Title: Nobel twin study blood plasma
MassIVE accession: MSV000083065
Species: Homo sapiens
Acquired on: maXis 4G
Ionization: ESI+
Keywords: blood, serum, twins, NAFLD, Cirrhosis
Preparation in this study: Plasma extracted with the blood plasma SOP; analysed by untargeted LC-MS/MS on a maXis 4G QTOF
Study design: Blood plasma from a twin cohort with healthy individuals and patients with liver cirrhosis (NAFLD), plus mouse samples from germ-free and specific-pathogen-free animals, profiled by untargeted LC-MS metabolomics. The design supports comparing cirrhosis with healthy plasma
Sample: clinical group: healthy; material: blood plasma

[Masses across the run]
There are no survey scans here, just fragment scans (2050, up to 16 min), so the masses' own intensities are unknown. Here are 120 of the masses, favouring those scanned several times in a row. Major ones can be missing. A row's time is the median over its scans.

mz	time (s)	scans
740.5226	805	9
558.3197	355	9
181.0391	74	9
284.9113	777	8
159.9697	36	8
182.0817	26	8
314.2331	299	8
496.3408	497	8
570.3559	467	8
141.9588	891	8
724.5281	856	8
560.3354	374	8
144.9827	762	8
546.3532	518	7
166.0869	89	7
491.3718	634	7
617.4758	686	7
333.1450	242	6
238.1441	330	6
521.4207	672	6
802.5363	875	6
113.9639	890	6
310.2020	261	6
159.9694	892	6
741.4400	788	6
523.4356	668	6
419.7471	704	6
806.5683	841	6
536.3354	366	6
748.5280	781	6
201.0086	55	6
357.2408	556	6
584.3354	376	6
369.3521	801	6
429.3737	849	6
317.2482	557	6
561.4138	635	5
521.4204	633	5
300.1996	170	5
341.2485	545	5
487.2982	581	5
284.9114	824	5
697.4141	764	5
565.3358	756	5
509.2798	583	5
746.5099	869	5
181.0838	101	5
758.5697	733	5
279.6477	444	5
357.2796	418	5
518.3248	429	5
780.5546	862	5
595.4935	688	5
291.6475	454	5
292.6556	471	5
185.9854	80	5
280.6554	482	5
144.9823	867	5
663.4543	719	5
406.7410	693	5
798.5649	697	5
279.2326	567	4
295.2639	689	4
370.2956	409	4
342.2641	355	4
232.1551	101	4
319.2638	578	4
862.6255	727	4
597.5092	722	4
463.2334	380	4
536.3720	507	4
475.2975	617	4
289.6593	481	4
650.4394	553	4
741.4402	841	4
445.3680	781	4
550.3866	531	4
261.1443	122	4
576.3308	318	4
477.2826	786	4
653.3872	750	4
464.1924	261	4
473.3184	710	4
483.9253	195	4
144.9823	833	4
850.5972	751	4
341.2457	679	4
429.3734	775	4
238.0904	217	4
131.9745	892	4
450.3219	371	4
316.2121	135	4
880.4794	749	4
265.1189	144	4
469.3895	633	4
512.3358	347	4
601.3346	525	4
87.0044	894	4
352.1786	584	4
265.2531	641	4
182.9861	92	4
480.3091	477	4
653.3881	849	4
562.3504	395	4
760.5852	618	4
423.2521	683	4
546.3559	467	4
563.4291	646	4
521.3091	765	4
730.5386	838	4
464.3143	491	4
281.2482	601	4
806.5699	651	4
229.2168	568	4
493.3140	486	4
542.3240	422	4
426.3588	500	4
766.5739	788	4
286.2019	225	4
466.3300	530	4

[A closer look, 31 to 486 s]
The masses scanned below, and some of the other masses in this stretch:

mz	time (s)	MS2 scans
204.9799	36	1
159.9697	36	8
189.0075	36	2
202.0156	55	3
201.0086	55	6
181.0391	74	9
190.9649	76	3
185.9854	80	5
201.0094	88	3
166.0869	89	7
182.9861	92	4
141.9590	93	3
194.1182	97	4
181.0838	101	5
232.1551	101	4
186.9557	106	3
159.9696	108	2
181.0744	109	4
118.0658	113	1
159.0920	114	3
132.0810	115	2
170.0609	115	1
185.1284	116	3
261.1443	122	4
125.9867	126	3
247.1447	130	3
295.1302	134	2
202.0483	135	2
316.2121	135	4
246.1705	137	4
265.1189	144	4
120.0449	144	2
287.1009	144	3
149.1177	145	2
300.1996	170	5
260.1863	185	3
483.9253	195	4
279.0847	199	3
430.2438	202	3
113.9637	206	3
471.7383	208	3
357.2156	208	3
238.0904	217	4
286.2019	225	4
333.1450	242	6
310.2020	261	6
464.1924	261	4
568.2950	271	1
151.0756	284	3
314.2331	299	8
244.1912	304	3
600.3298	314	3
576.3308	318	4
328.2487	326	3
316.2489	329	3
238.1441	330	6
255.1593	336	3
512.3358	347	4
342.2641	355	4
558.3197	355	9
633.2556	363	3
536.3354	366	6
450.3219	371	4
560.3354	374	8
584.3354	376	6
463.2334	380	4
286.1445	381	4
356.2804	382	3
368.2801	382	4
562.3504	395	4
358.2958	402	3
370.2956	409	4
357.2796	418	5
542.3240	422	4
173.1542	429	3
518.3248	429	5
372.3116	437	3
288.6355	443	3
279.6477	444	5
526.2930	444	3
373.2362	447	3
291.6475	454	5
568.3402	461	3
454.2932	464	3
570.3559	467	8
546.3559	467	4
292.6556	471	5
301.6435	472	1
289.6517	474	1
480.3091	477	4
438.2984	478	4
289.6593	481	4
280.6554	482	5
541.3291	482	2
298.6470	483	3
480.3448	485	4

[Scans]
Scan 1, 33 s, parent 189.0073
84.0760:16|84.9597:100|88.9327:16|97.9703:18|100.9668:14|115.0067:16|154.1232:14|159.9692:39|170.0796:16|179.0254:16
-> Mass differences fit C2H2O3 to 115.0067. Formula: undetermined. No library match.

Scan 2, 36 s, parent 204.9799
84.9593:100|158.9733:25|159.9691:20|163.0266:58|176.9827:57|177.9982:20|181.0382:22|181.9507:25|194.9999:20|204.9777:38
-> Reads as inorganic or metal-containing ion.

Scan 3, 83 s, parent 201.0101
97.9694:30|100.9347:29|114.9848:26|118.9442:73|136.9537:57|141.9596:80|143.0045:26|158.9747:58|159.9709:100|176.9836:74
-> Reads as inorganic or metal-containing ion.

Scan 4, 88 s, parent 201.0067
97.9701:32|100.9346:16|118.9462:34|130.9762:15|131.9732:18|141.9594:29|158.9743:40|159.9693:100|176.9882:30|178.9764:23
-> Reads as inorganic or metal-containing ion.

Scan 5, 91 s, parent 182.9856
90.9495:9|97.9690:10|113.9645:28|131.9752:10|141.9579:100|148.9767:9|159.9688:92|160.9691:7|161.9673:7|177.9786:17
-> Reads as inorganic or metal-containing ion.

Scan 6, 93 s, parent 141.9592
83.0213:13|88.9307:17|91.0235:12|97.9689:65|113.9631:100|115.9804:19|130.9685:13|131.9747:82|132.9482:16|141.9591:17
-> Reads as inorganic or metal-containing ion.

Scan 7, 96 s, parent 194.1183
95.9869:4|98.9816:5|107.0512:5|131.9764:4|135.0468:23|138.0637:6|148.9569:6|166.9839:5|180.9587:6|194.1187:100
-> Ion formula C11H16NO2+; adduct and structure open. This scan alone may not settle the call.

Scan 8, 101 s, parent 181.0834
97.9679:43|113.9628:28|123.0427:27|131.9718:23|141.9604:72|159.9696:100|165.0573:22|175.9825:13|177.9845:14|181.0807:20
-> Reads as inorganic or metal-containing ion.

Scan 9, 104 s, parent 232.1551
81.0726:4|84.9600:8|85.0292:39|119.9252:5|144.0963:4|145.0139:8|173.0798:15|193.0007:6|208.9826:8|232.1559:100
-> Tentative composition C11H22NO4+.

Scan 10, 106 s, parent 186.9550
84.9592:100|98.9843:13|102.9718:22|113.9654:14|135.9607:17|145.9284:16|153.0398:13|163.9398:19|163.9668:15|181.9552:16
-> Reads as inorganic or metal-containing ion.

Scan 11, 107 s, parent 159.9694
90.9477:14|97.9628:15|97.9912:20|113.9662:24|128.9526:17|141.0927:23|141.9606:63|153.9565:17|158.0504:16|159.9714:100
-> Reads as inorganic or metal-containing ion.

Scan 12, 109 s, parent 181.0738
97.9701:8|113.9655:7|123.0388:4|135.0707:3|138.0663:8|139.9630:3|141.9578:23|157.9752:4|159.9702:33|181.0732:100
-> Reads as inorganic or metal-containing ion. This scan alone may not settle the call.

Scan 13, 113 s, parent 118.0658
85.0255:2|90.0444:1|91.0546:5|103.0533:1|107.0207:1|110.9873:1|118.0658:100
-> Ion formula C8H8N+; adduct and structure open. This scan alone may not settle the call.

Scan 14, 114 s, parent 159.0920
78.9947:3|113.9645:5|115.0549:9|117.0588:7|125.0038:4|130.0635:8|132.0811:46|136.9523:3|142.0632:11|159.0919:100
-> Ion formula C10H11N2+; adduct and structure open. This scan alone may not settle the call.
Ranked candidates: 1,2,3,4-tetrahydropyrrolo[2,3-b]indole, c1ccc2c3c([nH]c2c1)NCC3 as [M+H]+ 0.17; 2-amino-1-(1H-indol-3-yl)ethanol, NCC(O)c1c[nH]c2ccccc12 as [M+H-H2O]+ 0.03; something else 0.80
Peak assignments: 115.0549 C9H7+ loss of CH4N2; 132.0811 C9H10N+ loss of HCN; 159.0919 C10H11N2+ precursor

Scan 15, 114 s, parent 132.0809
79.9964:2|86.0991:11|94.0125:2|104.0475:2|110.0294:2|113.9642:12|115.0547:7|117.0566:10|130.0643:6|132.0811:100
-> Ion formula C9H10N+; adduct and structure open. This scan alone may not settle the call.

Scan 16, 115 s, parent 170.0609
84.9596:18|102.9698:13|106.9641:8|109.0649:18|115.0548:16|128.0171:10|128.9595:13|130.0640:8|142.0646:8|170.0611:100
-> Ion formula C11H8NO+; adduct and structure open. This scan alone may not settle the call.

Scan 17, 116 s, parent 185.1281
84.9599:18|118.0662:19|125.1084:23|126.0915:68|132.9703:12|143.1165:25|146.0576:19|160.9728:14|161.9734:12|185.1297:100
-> Tentative composition C9H17N2O2+. This scan alone may not settle the call.

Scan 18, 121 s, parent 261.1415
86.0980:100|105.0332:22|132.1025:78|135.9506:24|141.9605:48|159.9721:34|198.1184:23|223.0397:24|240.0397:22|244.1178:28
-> Low-mass fragments fit 132.1025 C6H14NO2+. Formula: undetermined. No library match.

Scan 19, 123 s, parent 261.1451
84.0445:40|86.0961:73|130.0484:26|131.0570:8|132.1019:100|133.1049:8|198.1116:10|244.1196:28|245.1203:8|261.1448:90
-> [M+H]+ of C11H20N2O5; a weak lead is gamma-Glutamylleucine, CC(C)CC(NC(=O)CCC(N)C(=O)O)C(=O)O or something close to it. This scan alone may not settle the call.
Ranked candidates for C11H20N2O5 [M+H]+: gamma-Glutamylleucine, CC(C)CC(NC(=O)CCC(N)C(=O)O)C(=O)O 0.40; gamma-Glu-Ile, CCC(C)C(NC(=O)CCC(N)C(=O)O)C(=O)O 0.18; 2-[[(4S)-4-amino-4-carboxybutanoyl]amino]hexanoic acid, CCCCC(NC(=O)CCC(N)C(=O)O)C(=O)O 0.04; something else 0.38
Peak assignments: 84.0445 C4H6NO+; 86.0961 C5H12N+; 132.1019 C6H14NO2+; 261.1448 C11H21N2O5+ precursor

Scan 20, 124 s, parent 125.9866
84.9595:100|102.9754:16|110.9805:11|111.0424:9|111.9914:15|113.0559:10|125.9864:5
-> Probably not a sample metabolite as such: calcium adduct ion, CaC3H4NO2+.

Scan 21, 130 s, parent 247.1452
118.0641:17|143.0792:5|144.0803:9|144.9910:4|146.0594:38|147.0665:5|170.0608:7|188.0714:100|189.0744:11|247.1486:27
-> Tentative composition C14H19N2O2+.
Peak assignments: 144.0803 C10H10N+; 146.0594 C9H8NO+; 170.0608 C11H8NO+; 188.0714 C11H10NO2+ loss of C3H9N

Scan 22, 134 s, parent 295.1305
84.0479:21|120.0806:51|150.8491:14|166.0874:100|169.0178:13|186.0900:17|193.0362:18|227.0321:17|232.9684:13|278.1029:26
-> Tentatively Glutamylphenylalanine, NC(CCC(=O)NC(Cc1ccccc1)C(=O)O)C(=O)O (C14H18N2O5, [M+H]+). Likely class: Carboxylic acids and derivatives.
Ranked candidates for C14H18N2O5 [M+H]+: Glutamylphenylalanine, NC(CCC(=O)NC(Cc1ccccc1)C(=O)O)C(=O)O 0.56; something else 0.44
Peak assignments: 120.0806 C8H10N+; 166.0874 C9H12NO2+; 278.1029 C14H16NO5+ loss of NH3

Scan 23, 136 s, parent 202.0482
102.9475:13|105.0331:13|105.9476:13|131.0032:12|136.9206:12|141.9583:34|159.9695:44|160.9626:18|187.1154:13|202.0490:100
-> Tentative composition C9H9NNaO3+. Another ion of the same compound would help confirm this. Much of the strong signal is not assigned to this ion.

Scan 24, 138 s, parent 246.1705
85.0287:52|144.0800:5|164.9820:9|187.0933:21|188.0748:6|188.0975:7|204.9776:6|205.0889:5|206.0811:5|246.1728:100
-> Low-mass fragments fit 85.0287 C4H5O2+. Formula: undetermined. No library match.

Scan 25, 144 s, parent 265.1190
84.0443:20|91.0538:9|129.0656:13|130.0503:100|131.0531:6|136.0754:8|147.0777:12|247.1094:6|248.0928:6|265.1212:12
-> Level 2: Phenylacetylglutamine | C13H16N2O4 | [M+H]+ | NC(=O)CCC(NC(=O)Cc1ccccc1)C(=O)O.
Peak assignments: 84.0443 C4H6NO+; 91.0538 C7H7+ benzyl/tropylium; 129.0656 C5H9N2O2+; 130.0503 C5H8NO3+ (*C(CCC(N)=O)C(=O)O); 136.0754 C8H10NO+ (*NC(=O)Cc1ccccc1); 147.0777 C5H11N2O3+ (*NC(CCC(N)=O)C(=O)O); 248.0928 C13H14NO4+ loss of NH3; 265.1212 C13H17N2O4+ precursor

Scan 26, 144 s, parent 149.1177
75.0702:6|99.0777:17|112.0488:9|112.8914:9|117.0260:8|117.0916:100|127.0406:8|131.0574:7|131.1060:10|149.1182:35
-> Ion C7H17O3+, likely [M+H]+ of C7H16O3; structure open. This scan alone may not settle the call.
Peak assignments: 117.0916 C6H13O2+ loss of CH4O; 131.1060 C7H15O2+ loss of H2O; 149.1182 C7H17O3+ precursor

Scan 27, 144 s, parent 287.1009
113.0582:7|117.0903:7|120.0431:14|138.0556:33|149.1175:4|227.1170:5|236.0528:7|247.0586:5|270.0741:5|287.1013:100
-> Comes out with scan 25, and the two masses fit one molecule, C13H16N2O4, as [M+H]+ there and [M+Na]+ here. That would make the ion C13H16N2NaO4+.
Peak assignments: 113.0582 C4H10NaO2+; 117.0903 C6H13O2+; 120.0431 C5H7NNaO+; 138.0556 C7H8NO2+; 270.0741 C13H13NNaO4+ loss of NH3; 287.1013 C13H16N2NaO4+ precursor

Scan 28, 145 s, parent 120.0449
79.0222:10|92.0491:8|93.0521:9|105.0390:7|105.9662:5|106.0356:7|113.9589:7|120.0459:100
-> Tentative composition C7H6NO+. May be an in-source fragment.

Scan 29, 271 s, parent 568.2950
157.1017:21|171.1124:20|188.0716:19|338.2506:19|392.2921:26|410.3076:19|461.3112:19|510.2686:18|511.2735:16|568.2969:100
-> Tentative composition C29H46NO8S+. This scan alone may not settle the call.

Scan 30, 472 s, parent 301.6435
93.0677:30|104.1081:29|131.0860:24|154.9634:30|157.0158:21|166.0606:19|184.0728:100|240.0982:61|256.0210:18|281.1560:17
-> Formula: undetermined. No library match.

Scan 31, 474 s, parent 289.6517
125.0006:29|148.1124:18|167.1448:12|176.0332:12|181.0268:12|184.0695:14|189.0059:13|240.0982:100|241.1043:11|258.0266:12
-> Formula: undetermined. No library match.

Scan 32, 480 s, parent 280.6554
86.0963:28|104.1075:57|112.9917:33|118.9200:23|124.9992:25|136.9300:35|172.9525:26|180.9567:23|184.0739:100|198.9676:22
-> Reads as inorganic or metal-containing ion.

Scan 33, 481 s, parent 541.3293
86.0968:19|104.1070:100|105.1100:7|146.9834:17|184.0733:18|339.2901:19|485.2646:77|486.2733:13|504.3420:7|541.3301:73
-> Low-mass fragments fit 104.1070 C5H14NO+, 86.0968 C5H12N+. Formula: undetermined. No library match.

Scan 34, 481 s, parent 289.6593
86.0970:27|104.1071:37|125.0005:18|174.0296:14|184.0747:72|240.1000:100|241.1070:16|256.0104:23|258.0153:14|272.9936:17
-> Low-mass fragments fit 86.0970 C5H12N+. Formula: undetermined. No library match.

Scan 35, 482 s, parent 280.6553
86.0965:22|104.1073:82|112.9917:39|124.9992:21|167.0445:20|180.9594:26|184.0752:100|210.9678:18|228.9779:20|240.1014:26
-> Reads as inorganic or metal-containing ion. This scan alone may not settle the call.

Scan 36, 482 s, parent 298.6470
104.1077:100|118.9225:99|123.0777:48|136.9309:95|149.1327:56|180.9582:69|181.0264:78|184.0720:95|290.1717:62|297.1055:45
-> Formula: undetermined. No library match.

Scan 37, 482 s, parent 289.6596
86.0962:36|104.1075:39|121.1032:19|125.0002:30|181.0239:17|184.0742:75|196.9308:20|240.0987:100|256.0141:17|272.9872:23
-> Low-mass fragments fit 86.0962 C5H12N+. Formula: undetermined. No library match.

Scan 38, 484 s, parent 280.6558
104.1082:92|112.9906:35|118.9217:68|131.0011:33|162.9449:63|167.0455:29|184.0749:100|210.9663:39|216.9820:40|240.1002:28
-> Reads as inorganic or metal-containing ion. This scan alone may not settle the call.

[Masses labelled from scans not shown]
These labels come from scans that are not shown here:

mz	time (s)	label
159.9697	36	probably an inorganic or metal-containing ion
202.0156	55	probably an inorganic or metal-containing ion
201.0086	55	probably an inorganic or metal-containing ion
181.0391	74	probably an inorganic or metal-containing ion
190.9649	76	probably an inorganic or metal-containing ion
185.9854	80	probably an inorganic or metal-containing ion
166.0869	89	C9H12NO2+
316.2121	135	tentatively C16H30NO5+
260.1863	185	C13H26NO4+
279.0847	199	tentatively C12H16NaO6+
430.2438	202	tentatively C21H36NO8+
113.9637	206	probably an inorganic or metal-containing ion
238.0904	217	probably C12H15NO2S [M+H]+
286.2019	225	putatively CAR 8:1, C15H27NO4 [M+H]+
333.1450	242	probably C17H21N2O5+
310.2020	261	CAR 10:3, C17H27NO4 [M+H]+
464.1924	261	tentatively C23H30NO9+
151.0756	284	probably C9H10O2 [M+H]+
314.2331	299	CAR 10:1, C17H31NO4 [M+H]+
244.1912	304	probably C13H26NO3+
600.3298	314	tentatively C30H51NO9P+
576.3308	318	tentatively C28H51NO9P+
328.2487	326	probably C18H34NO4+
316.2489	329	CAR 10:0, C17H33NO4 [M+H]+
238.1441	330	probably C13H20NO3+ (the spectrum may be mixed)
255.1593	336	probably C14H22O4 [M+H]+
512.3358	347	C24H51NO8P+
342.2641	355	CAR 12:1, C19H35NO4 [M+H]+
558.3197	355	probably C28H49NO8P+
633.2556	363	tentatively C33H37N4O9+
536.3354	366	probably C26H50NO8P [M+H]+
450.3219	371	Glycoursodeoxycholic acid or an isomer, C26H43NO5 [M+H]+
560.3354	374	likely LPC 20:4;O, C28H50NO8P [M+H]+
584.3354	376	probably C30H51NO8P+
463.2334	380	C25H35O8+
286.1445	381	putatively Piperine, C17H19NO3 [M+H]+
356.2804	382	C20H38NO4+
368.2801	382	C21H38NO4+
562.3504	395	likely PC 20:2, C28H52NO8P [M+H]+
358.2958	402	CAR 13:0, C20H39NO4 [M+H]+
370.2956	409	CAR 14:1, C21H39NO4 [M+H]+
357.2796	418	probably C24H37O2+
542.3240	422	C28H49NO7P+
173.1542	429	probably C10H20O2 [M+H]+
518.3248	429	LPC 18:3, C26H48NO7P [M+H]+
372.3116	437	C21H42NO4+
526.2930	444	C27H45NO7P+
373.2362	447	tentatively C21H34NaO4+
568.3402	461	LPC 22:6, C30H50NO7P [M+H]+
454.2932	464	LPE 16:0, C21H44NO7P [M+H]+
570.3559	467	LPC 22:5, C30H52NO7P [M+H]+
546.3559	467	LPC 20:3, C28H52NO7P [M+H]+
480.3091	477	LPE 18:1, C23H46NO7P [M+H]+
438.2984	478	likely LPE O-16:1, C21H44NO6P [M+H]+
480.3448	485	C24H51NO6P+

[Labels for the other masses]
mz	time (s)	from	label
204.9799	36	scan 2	probably an inorganic or metal-containing ion
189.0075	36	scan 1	not assigned
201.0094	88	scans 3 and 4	probably an inorganic or metal-containing ion
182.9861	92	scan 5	probably an inorganic or metal-containing ion
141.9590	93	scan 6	probably an inorganic or metal-containing ion
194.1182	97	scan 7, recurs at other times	probably C11H16NO2+ (perhaps background, or a peak's tail)
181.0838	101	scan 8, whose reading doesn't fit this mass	not assigned
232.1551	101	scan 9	tentatively C11H22NO4+
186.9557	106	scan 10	probably an inorganic or metal-containing ion
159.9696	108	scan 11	probably an inorganic or metal-containing ion
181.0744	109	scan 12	probably an inorganic or metal-containing ion
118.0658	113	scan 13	probably C8H8N+
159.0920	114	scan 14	probably C10H11N2+
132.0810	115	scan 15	probably C9H10N+
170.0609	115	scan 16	probably C11H8NO+
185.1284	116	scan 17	tentatively C9H17N2O2+
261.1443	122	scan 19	tentatively gamma-Glutamylleucine or an isomer, C11H20N2O5 [M+H]+
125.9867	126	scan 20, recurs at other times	probably a calcium adduct ion (perhaps background, or a peak's tail)
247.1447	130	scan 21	tentatively C14H19N2O2+
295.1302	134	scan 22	tentatively Glutamylphenylalanine, C14H18N2O5 [M+H]+
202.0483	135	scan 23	tentatively C9H9NNaO3+ (the spectrum may be mixed)
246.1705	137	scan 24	not assigned
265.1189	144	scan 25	putatively Phenylacetylglutamine, C13H16N2O4 [M+H]+
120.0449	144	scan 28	tentatively C7H6NO+
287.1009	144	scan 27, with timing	probably [M+Na]+ of the molecule that gives 265.1189 (putatively Phenylacetylglutamine)
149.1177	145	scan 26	probably C7H16O3 [M+H]+
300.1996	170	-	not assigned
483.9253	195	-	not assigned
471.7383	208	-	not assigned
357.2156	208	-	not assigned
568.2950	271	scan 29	tentatively C29H46NO8S+
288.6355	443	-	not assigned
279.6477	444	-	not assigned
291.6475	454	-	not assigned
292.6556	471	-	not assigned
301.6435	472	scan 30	not assigned
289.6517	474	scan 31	not assigned
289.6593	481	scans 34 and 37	not assigned
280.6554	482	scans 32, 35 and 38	probably an inorganic or metal-containing ion
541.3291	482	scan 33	not assigned
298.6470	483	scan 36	not assigned

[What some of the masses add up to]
- At 144 s, 2 masses probably come from one molecule, putatively Phenylacetylglutamine (C13H16N2O4): 265.1189 [M+H]+ and 287.1009 [M+Na]+.